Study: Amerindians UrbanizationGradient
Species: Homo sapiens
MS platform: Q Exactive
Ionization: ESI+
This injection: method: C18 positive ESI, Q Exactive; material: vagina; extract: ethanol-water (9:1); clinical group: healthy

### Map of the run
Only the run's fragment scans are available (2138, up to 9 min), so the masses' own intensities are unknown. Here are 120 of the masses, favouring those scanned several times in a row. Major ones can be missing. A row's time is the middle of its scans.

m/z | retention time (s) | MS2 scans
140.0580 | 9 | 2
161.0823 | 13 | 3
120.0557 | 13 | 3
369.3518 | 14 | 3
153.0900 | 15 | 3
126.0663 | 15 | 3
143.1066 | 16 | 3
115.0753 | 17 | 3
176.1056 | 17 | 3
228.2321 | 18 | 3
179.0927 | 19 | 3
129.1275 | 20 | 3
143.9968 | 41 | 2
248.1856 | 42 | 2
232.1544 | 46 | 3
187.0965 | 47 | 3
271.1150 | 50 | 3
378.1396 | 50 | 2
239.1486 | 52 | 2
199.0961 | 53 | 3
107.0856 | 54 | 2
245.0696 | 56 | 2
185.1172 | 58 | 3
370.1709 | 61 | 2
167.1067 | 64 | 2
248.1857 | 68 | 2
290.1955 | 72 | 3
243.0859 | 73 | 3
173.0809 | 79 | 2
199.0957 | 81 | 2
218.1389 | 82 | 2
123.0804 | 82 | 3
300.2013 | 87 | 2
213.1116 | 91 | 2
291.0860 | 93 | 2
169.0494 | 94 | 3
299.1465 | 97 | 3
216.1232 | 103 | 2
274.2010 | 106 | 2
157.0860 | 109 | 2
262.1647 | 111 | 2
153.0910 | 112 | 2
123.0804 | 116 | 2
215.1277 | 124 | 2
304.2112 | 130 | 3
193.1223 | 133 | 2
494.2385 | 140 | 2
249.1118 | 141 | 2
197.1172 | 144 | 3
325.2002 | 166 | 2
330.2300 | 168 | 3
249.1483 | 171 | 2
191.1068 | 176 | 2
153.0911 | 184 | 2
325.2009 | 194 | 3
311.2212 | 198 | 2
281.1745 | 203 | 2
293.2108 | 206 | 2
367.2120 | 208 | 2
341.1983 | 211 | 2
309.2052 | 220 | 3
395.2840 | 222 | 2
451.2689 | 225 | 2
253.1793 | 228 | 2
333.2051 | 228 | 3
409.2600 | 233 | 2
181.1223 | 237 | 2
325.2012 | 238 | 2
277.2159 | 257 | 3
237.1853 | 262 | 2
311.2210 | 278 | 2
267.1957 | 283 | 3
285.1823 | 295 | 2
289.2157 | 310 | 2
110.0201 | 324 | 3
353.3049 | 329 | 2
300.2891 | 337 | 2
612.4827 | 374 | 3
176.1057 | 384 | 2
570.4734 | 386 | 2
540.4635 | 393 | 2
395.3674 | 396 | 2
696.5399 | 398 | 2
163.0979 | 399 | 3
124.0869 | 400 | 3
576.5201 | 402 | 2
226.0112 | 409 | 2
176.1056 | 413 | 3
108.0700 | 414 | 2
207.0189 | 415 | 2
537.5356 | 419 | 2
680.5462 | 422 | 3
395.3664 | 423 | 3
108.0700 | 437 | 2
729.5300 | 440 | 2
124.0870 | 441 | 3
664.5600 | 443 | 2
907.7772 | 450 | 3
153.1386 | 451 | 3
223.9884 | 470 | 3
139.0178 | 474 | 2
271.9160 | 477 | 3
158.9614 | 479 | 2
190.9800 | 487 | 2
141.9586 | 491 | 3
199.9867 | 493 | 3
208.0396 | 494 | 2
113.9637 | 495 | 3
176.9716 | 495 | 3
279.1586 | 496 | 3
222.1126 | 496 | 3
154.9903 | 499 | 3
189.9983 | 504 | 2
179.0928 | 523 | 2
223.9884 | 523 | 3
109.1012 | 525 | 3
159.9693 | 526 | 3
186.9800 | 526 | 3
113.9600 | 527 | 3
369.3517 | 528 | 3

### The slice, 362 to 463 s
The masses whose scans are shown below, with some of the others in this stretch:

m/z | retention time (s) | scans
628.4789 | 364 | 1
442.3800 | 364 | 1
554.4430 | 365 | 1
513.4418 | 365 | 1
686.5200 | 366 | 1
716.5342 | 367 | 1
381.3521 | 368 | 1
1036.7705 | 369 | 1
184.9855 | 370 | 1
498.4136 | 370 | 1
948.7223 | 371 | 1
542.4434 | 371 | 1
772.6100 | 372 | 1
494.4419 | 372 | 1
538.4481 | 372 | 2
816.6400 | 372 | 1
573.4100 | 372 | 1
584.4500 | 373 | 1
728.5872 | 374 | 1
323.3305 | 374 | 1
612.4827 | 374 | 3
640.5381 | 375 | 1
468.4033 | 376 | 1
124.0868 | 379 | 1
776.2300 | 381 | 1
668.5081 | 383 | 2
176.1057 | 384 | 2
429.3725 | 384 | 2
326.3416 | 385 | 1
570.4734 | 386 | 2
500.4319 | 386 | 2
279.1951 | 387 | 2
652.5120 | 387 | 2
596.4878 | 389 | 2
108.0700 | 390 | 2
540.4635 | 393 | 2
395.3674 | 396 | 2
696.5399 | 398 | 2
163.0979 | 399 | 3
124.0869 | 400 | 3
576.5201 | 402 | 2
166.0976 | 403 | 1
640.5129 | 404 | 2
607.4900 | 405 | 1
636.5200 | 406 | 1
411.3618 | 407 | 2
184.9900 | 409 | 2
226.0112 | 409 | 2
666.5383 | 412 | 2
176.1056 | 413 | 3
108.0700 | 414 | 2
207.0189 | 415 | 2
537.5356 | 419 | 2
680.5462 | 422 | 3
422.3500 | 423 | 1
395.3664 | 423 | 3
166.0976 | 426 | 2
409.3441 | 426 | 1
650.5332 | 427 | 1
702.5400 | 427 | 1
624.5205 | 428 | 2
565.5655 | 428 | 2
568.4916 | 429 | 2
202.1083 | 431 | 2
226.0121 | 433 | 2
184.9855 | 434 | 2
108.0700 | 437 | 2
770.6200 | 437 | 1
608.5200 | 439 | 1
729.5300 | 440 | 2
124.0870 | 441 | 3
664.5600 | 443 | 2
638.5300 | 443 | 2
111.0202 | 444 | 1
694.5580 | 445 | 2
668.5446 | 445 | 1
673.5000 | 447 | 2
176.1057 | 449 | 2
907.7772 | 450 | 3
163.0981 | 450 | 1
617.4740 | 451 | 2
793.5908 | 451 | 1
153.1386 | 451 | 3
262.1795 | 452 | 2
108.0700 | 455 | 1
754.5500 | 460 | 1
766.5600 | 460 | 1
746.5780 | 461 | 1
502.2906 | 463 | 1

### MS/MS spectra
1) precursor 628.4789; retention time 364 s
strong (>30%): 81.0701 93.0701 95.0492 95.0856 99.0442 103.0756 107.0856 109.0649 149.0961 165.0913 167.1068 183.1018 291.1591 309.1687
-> Ion formula probably C35H66NO8+. Estimated probability 0.64.
Peak formulas, by exact mass:
  309.1687 C17H25O5+
  291.1591 C17H23O4+
  183.1018 C10H15O3+
  167.1068 C10H15O2+
  165.0913 C10H13O2+
  149.0961 C10H13O+
  109.0649 C7H9O+
  107.0856 C8H11+
  103.0756 C5H11O2+
  99.0442 C5H7O2+
  95.0856 C7H11+
  95.0492 C6H7O+
  93.0701 C7H9+
  81.0701 C6H9+

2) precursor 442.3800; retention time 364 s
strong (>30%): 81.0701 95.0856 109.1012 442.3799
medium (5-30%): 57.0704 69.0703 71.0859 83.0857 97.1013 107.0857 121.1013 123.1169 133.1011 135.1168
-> Small ions: 135.1168 C10H15+, 123.1169 C9H15+, 109.1012 C8H13+, 107.0857 C8H11+, 97.1013 C7H13+, 95.0856 C7H11+, 83.0857 C6H11+, 81.0701 C6H9+, 71.0859 C5H11+, 69.0703 C5H9+, 57.0704 C4H9+. Candidate ion formulas, none certain: C28H48N3O+ 0.35. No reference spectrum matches.

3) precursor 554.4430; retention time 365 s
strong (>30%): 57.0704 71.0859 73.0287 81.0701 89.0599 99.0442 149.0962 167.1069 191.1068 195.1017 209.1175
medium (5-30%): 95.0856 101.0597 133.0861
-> Ion formula probably C32H60NO6+. This ion alone may not settle the call. Estimated probability 0.69.
Peak formulas, by exact mass:
  209.1175 C12H17O3+
  195.1017 C11H15O3+
  191.1068 C12H15O2+
  167.1069 C10H15O2+
  149.0962 C10H13O+
  101.0597 C5H9O2+
  99.0442 C5H7O2+
  95.0856 C7H11+
  81.0701 C6H9+
  73.0287 C3H5O2+
  71.0859 C5H11+
  57.0704 C4H9+

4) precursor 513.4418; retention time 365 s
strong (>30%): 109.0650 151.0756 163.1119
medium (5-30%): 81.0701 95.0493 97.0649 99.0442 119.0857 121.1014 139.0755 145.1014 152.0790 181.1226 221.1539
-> Small ions: 145.1014 C11H13+, 119.0857 C9H11+, 81.0701 C6H9+. No formula scored well. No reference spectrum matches.

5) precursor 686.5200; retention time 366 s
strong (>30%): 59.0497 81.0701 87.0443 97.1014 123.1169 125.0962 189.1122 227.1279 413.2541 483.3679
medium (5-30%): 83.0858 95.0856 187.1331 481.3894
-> Ion formula probably C38H72NO9+.
Peak formulas, by exact mass:
  483.3679 C28H51O6+
  481.3894 C29H53O5+
  413.2541 C22H37O7+
  227.1279 C12H19O4+
  189.1122 C9H17O4+
  187.1331 C10H19O3+
  123.1169 C9H15+
  97.1014 C7H13+
  95.0856 C7H11+
  87.0443 C4H7O2+
  83.0858 C6H11+
  81.0701 C6H9+
  59.0497 C3H7O+

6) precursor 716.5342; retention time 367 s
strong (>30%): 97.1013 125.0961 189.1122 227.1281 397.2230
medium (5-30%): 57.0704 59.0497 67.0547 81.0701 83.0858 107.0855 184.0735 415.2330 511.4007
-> Ion formula probably C39H74NO10+.
Peak formulas, by exact mass:
  511.4007 C30H55O6+
  415.2330 C21H35O8+
  227.1281 C12H19O4+
  189.1122 C9H17O4+
  107.0855 C8H11+
  97.1013 C7H13+
  83.0858 C6H11+
  81.0701 C6H9+
  67.0547 C5H7+
  59.0497 C3H7O+
  57.0704 C4H9+

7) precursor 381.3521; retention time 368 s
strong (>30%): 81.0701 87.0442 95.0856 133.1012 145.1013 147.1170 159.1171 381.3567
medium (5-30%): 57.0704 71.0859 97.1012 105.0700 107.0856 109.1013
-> Small ions: 159.1171 C12H15+, 147.1170 C11H15+, 145.1013 C11H13+, 109.1013 C8H13+, 107.0856 C8H11+, 105.0700 C8H9+, 97.1012 C7H13+, 95.0856 C7H11+, 87.0442 C4H7O2+, 81.0701 C6H9+, 71.0859 C5H11+, 57.0704 C4H9+. No formula scored well. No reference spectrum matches.

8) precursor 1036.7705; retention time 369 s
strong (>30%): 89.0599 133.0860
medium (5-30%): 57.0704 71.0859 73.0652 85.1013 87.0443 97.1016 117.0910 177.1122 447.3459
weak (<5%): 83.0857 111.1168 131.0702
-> C52H110NO18+; most likely C52H106O18 as [M+NH4]+. No structure assigned. Estimated probability 0.82.
Chance of each structure for C52H106O18 [M+NH4]+:
  CCCCCCCCCCCCCCCCCCOCCOCCOCCOCCOCCOCCOCCOCCOCCOCCOCCOCCOCCOCCOCCOCCOCCO 48%
  not listed 52%
Peak formulas, by exact mass:
  447.3459 C28H47O4+
  177.1122 C8H17O4+
  131.0702 C6H11O3+
  117.0910 C6H13O2+
  111.1168 C8H15+
  97.1016 C7H13+
  89.0599 C4H9O2+
  87.0443 C4H7O2+
  85.1013 C6H13+
  73.0652 C4H9O+
  71.0859 C5H11+
  57.0704 C4H9+

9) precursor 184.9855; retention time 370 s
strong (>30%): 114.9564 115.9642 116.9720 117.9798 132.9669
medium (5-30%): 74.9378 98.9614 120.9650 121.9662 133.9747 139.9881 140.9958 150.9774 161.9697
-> Reads as inorganic or metal-containing ion. Estimated probability 0.80.

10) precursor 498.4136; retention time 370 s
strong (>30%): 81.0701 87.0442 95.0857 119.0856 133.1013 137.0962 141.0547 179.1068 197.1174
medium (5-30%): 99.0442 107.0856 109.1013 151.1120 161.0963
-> Candidate ion formulas, none certain: C29H56NO5+ 0.65. If C29H56NO5+: assigned product ions: 197.1174 C11H17O3+, 179.1068 C11H15O2+, 161.0963 C11H13O+, 151.1120 C10H15O+, 141.0547 C7H9O3+, 137.0962 C9H13O+, 119.0856 C9H11+, 109.1013 C8H13+, 107.0856 C8H11+, 99.0442 C5H7O2+, 95.0857 C7H11+, 87.0442 C4H7O2+, 81.0701 C6H9+. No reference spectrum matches.

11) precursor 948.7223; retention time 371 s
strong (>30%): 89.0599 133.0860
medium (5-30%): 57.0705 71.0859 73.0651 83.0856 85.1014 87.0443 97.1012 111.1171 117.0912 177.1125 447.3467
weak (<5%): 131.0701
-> C48H102NO16+; most likely C48H98O16 as [M+NH4]+. No structure assigned. Estimated probability 0.86.
Chance of each structure for C48H98O16 [M+NH4]+:
  CCCCCCCCCCCCCCCCCCOCCOCCOCCOCCOCCOCCOCCOCCOCCOCCOCCOCCOCCOCCOCCO 48%
  not listed 52%
Peak formulas, by exact mass:
  447.3467 C28H47O4+
  177.1125 C8H17O4+
  131.0701 C6H11O3+
  117.0912 C6H13O2+
  111.1171 C8H15+
  97.1012 C7H13+
  89.0599 C4H9O2+
  87.0443 C4H7O2+
  85.1014 C6H13+
  83.0856 C6H11+
  73.0651 C4H9O+
  71.0859 C5H11+
  57.0705 C4H9+

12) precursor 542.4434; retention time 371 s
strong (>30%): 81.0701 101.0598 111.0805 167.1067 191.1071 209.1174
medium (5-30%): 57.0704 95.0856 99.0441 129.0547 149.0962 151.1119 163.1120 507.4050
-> C31H60NO6+; most likely C31H56O6 as [M+NH4]+. No structure assigned. This scan alone may not settle the call. Estimated probability 0.72.
Peak formulas, by exact mass:
  507.4050 C31H55O5+ (loss of H2O + NH3)
  209.1174 C12H17O3+
  191.1071 C12H15O2+
  167.1067 C10H15O2+
  163.1120 C11H15O+
  151.1119 C10H15O+
  149.0962 C10H13O+
  129.0547 C6H9O3+
  111.0805 C7H11O+
  101.0598 C5H9O2+
  99.0441 C5H7O2+
  95.0856 C7H11+
  81.0701 C6H9+
  57.0704 C4H9+

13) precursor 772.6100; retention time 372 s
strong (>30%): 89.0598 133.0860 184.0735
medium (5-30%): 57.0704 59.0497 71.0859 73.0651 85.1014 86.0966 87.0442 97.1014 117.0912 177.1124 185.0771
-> Small ions: 97.1014 C7H13+, 89.0598 C4H9O2+, 87.0442 C4H7O2+, 86.0966 C5H12N+, 85.1014 C6H13+, 73.0651 C4H9O+, 71.0859 C5H11+, 59.0497 C3H7O+, 57.0704 C4H9+. Possible markers: 89.0598 (polyethylene glycol unit). No formula scored well. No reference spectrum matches.

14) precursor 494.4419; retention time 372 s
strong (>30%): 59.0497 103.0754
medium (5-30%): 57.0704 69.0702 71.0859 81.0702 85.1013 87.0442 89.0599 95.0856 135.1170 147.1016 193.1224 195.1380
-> C27H60NO6+; most likely C27H56O6 as [M+NH4]+. No structure assigned. Estimated probability 0.77.
Chance of each structure for C27H56O6 [M+NH4]+:
  CCCCCCCCCCCCCCCCOCCOCCOCCOCCOCCOC 35%
  CCCCCCCCCCCCCCCCOCC(COCCOCCOCCOC)OC (in silico) 3%
  not listed 62%
Peak formulas, by exact mass:
  195.1380 C12H19O2+
  193.1224 C12H17O2+
  147.1016 C7H15O3+
  135.1170 C10H15+
  103.0754 C5H11O2+
  95.0856 C7H11+
  87.0442 C4H7O2+
  85.1013 C6H13+
  81.0702 C6H9+
  71.0859 C5H11+
  69.0702 C5H9+
  59.0497 C3H7O+
  57.0704 C4H9+

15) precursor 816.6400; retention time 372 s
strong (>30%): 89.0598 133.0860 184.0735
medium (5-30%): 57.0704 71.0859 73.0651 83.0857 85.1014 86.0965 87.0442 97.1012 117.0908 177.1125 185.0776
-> Small ions: 97.1012 C7H13+, 89.0598 C4H9O2+, 87.0442 C4H7O2+, 86.0965 C5H12N+, 85.1014 C6H13+, 83.0857 C6H11+, 73.0651 C4H9O+, 71.0859 C5H11+, 57.0704 C4H9+. Possible markers: 89.0598 (polyethylene glycol unit). No formula scored well. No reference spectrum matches.

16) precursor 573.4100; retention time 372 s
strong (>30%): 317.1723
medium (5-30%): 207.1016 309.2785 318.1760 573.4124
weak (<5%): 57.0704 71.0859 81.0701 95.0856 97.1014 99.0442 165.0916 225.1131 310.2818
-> C33H58NaO6+; most likely C33H58O6 as [M+Na]+. No structure assigned. This scan alone may not settle the call. Estimated probability 0.79.
Peak formulas, by exact mass:
  573.4124 precursor
  317.1723 C17H26NaO4+
  207.1016 C12H15O3+
  95.0856 C7H11+
  81.0701 C6H9+

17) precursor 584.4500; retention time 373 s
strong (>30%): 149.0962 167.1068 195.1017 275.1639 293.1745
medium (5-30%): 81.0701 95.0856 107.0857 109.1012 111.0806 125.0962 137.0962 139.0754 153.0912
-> Ion formula probably C33H62NO7+. Estimated probability 0.58.
Peak formulas, by exact mass:
  293.1745 C17H25O4+
  275.1639 C17H23O3+
  195.1017 C11H15O3+
  167.1068 C10H15O2+
  153.0912 C9H13O2+
  149.0962 C10H13O+
  139.0754 C8H11O2+
  137.0962 C9H13O+
  111.0806 C7H11O+
  109.1012 C8H13+
  107.0857 C8H11+
  95.0856 C7H11+
  81.0701 C6H9+

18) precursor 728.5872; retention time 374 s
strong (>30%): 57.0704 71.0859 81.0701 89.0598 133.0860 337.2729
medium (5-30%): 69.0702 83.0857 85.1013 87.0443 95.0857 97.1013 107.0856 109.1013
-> C38H82NO11+; most likely C38H78O11 as [M+NH4]+. No structure assigned. Estimated probability 0.84. Likely class: Organooxygen compounds. This scan alone may not settle the call.
Chance of each structure for C38H78O11 [M+NH4]+:
  CCCCCCCCCCCCCCCCCCOCCOCCOCCOCCOCCOCCOCCOCCOCCOCCO 9%
  CCCCCCCCCCCCCCOCC(C)OCC(C)OCC(C)OCC(C)OCCOCCOCCOCCOCCOCCO 8%
  CCCCCCCCCCCCCCCOCC(C)OCC(C)OCC(C)OCCOCCOCCOCCOCCOCCOCCO 4%
  CCCCCCCCCCCCOCC(C)OCC(C)OCC(C)OCC(C)OCC(C)OCC(C)OCCOCCOCCOCCO 4%
  CCCCCCCCCCCCCCCCOCC(C)OCC(C)OCCOCCOCCOCCOCCOCCOCCOCCO (in silico) 3%
  not listed 72%
Peak formulas, by exact mass:
  337.2729 C21H37O3+
  109.1013 C8H13+
  107.0856 C8H11+
  97.1013 C7H13+
  95.0857 C7H11+
  87.0443 C4H7O2+
  85.1013 C6H13+
  83.0857 C6H11+
  81.0701 C6H9+
  71.0859 C5H11+
  69.0702 C5H9+
  57.0704 C4H9+

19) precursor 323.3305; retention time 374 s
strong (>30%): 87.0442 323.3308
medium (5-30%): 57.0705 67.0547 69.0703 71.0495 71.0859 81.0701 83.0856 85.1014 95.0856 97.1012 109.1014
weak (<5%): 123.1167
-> Ion formula C22H43O+; adduct and structure open. Estimated probability 0.99.
Peak formulas, by exact mass:
  323.3308 precursor
  123.1167 C9H15+
  109.1014 C8H13+
  97.1012 C7H13+
  95.0856 C7H11+
  85.1014 C6H13+
  83.0856 C6H11+
  81.0701 C6H9+
  71.0859 C5H11+
  71.0495 C4H7O+
  69.0703 C5H9+
  67.0547 C5H7+
  57.0705 C4H9+

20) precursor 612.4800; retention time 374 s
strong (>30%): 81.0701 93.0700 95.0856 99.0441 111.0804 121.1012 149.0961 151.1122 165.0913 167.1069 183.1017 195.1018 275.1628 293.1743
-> Ion formula probably C35H66NO7+. Estimated probability 0.58.
Peak formulas, by exact mass:
  293.1743 C17H25O4+
  195.1018 C11H15O3+
  183.1017 C10H15O3+
  167.1069 C10H15O2+
  165.0913 C10H13O2+
  151.1122 C10H15O+
  149.0961 C10H13O+
  111.0804 C7H11O+
  99.0441 C5H7O2+
  95.0856 C7H11+
  93.0700 C7H9+
  81.0701 C6H9+

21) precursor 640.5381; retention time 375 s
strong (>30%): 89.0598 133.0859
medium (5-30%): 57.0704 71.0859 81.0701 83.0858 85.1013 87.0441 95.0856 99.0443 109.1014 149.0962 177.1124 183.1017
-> Ion formula probably C34H74NO9+. This scan alone may not settle the call. Estimated probability 0.69.
Chance of each structure for C34H70O9 [M+NH4]+:
  CCCCCCCCCCCCOCC(C)OCC(C)OCC(C)OCC(C)OCC(C)OCC(C)OCCOCCO 9%
  CCCCCCCCCCOCC(C)OCC(C)OCC(C)OCC(C)OCC(C)OCC(C)OCC(C)OCC(C)O (in silico) 3%
  CCCCCCCCCCCCCOCC(C)OCC(C)OCC(C)OCC(C)OCC(C)OCCOCCOCCO 3%
  not listed 85%
Peak formulas, by exact mass:
  183.1017 C10H15O3+
  149.0962 C10H13O+
  109.1014 C8H13+
  99.0443 C5H7O2+
  95.0856 C7H11+
  87.0441 C4H7O2+
  85.1013 C6H13+
  83.0858 C6H11+
  81.0701 C6H9+
  71.0859 C5H11+
  57.0704 C4H9+

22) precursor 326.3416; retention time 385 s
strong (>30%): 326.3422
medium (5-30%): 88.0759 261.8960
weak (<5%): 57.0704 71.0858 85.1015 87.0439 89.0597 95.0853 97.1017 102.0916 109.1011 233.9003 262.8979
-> Ion formula probably C21H44NO+. Estimated probability 0.65.
Chance of each structure for C21H43NO [M+H]+:
  henicosanamide, CCCCCCCCCCCCCCCCCCCCC(N)=O 35%
  not listed 65%
Peak formulas, by exact mass:
  326.3422 precursor
  109.1011 C8H13+
  102.0916 C5H12NO+
  97.1017 C7H13+
  95.0853 C7H11+
  88.0759 C4H10NO+
  85.1015 C6H13+
  71.0858 C5H11+
  57.0704 C4H9+

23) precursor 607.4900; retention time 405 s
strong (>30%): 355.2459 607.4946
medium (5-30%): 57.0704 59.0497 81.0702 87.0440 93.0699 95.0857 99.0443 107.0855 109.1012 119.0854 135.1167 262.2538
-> Small ions: 135.1167 C10H15+, 119.0854 C9H11+, 109.1012 C8H13+, 107.0855 C8H11+, 99.0443 C5H7O2+, 95.0857 C7H11+, 93.0699 C7H9+, 87.0440 C4H7O2+, 81.0702 C6H9+, 59.0497 C3H7O+, 57.0704 C4H9+. Candidate ion formulas, none certain: C32H67N2O8+ 0.35. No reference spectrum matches.

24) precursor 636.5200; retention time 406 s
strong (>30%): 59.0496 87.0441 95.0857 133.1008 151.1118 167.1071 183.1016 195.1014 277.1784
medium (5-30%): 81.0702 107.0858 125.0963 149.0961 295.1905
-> Ion formula probably C38H70NO6+. This ion alone may not settle the call. Estimated probability 0.75.
Peak formulas, by exact mass:
  295.1905 C17H27O4+
  195.1014 C11H15O3+
  183.1016 C10H15O3+
  167.1071 C10H15O2+
  151.1118 C10H15O+
  149.0961 C10H13O+
  107.0858 C8H11+
  95.0857 C7H11+
  87.0441 C4H7O2+
  81.0702 C6H9+
  59.0496 C3H7O+

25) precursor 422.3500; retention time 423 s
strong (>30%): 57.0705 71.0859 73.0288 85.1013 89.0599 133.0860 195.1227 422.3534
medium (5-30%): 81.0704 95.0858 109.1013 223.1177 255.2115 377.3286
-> Losses from the precursor: CH3NO to 377.3286. Small ions: 109.1013 C8H13+, 95.0858 C7H11+, 89.0599 C4H9O2+, 85.1013 C6H13+, 81.0704 C6H9+, 73.0288 C3H5O2+, 71.0859 C5H11+, 57.0705 C4H9+. Possible markers: 89.0599 (polyethylene glycol unit). Candidate ion formulas, none certain: C22H48NO6+ 0.25. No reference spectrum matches.

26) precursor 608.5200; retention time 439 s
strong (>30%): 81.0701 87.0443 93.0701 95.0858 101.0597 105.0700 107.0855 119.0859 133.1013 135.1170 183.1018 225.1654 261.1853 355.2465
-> Small ions: 135.1170 C10H15+, 119.0859 C9H11+, 107.0855 C8H11+, 105.0700 C8H9+, 95.0858 C7H11+, 93.0701 C7H9+, 87.0443 C4H7O2+, 81.0701 C6H9+. No formula scored well. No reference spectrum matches.

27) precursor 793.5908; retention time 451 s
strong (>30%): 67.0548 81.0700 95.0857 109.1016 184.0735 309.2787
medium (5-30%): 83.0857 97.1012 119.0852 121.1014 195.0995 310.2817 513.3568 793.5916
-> Ion formula probably C46H83NO7P+. What was isolated is the M+1 isotope of that ion. Estimated probability 0.52.

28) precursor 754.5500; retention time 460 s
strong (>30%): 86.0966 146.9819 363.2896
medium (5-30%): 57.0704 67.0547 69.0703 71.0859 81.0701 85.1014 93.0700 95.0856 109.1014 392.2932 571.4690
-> Small ions: 109.1014 C8H13+, 95.0856 C7H11+, 93.0700 C7H9+, 86.0966 C5H12N+, 85.1014 C6H13+, 81.0701 C6H9+, 71.0859 C5H11+, 69.0703 C5H9+, 67.0547 C5H7+, 57.0704 C4H9+. No formula scored well. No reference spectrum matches.

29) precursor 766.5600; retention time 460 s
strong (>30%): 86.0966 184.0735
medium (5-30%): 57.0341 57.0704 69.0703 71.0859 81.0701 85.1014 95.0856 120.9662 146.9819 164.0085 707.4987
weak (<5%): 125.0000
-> Small ions: 95.0856 C7H11+, 86.0966 C5H12N+, 85.1014 C6H13+, 81.0701 C6H9+, 71.0859 C5H11+, 69.0703 C5H9+, 57.0704 C4H9+, 57.0341 C3H5O+. No formula scored well. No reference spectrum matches.

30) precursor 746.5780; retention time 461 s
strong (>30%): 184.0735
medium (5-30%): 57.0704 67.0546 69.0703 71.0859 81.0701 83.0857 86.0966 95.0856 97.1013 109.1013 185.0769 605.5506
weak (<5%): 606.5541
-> Small ions: 109.1013 C8H13+, 97.1013 C7H13+, 95.0856 C7H11+, 86.0966 C5H12N+, 83.0857 C6H11+, 81.0701 C6H9+, 71.0859 C5H11+, 69.0703 C5H9+, 67.0546 C5H7+, 57.0704 C4H9+. No formula scored well. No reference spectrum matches.

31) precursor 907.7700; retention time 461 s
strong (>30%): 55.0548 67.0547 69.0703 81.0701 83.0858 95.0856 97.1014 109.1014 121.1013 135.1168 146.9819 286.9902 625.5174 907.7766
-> Small ions: 135.1168 C10H15+, 109.1014 C8H13+, 97.1014 C7H13+, 95.0856 C7H11+, 83.0858 C6H11+, 81.0701 C6H9+, 69.0703 C5H9+, 67.0547 C5H7+, 55.0548 C4H7+. No formula scored well. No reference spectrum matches.

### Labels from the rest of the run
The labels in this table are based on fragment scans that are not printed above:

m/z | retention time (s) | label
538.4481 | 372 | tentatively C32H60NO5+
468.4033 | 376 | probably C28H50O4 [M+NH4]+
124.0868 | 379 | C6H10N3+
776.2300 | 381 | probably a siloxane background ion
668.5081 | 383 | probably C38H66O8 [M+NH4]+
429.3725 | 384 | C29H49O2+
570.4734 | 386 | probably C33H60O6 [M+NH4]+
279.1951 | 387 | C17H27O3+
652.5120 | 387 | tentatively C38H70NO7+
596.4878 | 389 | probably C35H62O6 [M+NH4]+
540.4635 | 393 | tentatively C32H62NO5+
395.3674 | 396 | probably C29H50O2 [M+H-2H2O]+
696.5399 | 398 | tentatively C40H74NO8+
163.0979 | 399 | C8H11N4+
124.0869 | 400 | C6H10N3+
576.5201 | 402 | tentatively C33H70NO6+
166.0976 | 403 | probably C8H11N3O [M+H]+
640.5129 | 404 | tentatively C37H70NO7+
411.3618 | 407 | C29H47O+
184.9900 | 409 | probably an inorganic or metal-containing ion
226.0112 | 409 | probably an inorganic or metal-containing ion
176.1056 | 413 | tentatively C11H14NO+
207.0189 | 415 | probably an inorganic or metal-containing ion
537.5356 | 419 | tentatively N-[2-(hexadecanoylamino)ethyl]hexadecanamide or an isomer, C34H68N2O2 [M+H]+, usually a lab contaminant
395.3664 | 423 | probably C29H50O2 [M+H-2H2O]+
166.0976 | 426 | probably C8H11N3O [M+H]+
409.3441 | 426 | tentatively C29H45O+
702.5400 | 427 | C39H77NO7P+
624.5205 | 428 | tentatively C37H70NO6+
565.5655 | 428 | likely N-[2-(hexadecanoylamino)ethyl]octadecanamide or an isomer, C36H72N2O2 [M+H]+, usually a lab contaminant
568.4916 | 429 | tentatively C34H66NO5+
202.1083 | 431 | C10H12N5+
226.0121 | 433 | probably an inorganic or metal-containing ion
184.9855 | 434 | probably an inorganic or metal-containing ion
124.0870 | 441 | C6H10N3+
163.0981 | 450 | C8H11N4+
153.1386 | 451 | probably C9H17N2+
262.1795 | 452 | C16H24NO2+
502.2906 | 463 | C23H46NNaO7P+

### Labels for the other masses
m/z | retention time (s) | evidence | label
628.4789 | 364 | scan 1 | tentatively C35H66NO8+
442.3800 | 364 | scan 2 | unassigned
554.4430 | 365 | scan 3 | tentatively C32H60NO6+
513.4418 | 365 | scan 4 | unassigned
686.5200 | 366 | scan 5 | tentatively C38H72NO9+
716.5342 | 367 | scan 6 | tentatively C39H74NO10+
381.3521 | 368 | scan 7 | unassigned
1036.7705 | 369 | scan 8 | probably C52H106O18 [M+NH4]+
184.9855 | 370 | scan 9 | probably an inorganic or metal-containing ion
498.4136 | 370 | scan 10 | unassigned
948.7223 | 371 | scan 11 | probably C48H98O16 [M+NH4]+
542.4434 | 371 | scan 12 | probably C31H56O6 [M+NH4]+
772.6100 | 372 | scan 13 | unassigned
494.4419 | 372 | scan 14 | probably C27H56O6 [M+NH4]+
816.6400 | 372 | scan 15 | unassigned
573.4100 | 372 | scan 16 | probably C33H58O6 [M+Na]+
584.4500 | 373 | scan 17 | tentatively C33H62NO7+
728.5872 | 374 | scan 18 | probably C38H78O11 [M+NH4]+
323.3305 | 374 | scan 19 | C22H43O+
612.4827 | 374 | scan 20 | tentatively C35H66NO7+
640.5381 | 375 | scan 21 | tentatively C34H74NO9+
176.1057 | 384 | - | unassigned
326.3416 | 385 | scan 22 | tentatively C21H44NO+
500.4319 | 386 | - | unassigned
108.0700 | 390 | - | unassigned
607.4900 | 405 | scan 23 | unassigned
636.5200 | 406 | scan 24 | tentatively C38H70NO6+
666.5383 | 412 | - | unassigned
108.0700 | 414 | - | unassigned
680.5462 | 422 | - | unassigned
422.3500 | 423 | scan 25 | unassigned
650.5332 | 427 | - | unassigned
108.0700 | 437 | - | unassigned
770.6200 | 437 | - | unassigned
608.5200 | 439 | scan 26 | unassigned
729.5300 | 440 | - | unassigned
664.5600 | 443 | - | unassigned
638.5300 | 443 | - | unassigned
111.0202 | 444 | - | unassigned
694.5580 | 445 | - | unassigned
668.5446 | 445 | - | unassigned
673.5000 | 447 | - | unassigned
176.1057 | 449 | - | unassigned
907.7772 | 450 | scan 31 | unassigned
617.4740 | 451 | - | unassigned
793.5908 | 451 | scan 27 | perhaps an isotope peak of C46H83NO7P+
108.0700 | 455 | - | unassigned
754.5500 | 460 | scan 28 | unassigned
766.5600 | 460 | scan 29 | unassigned
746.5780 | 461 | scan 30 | unassigned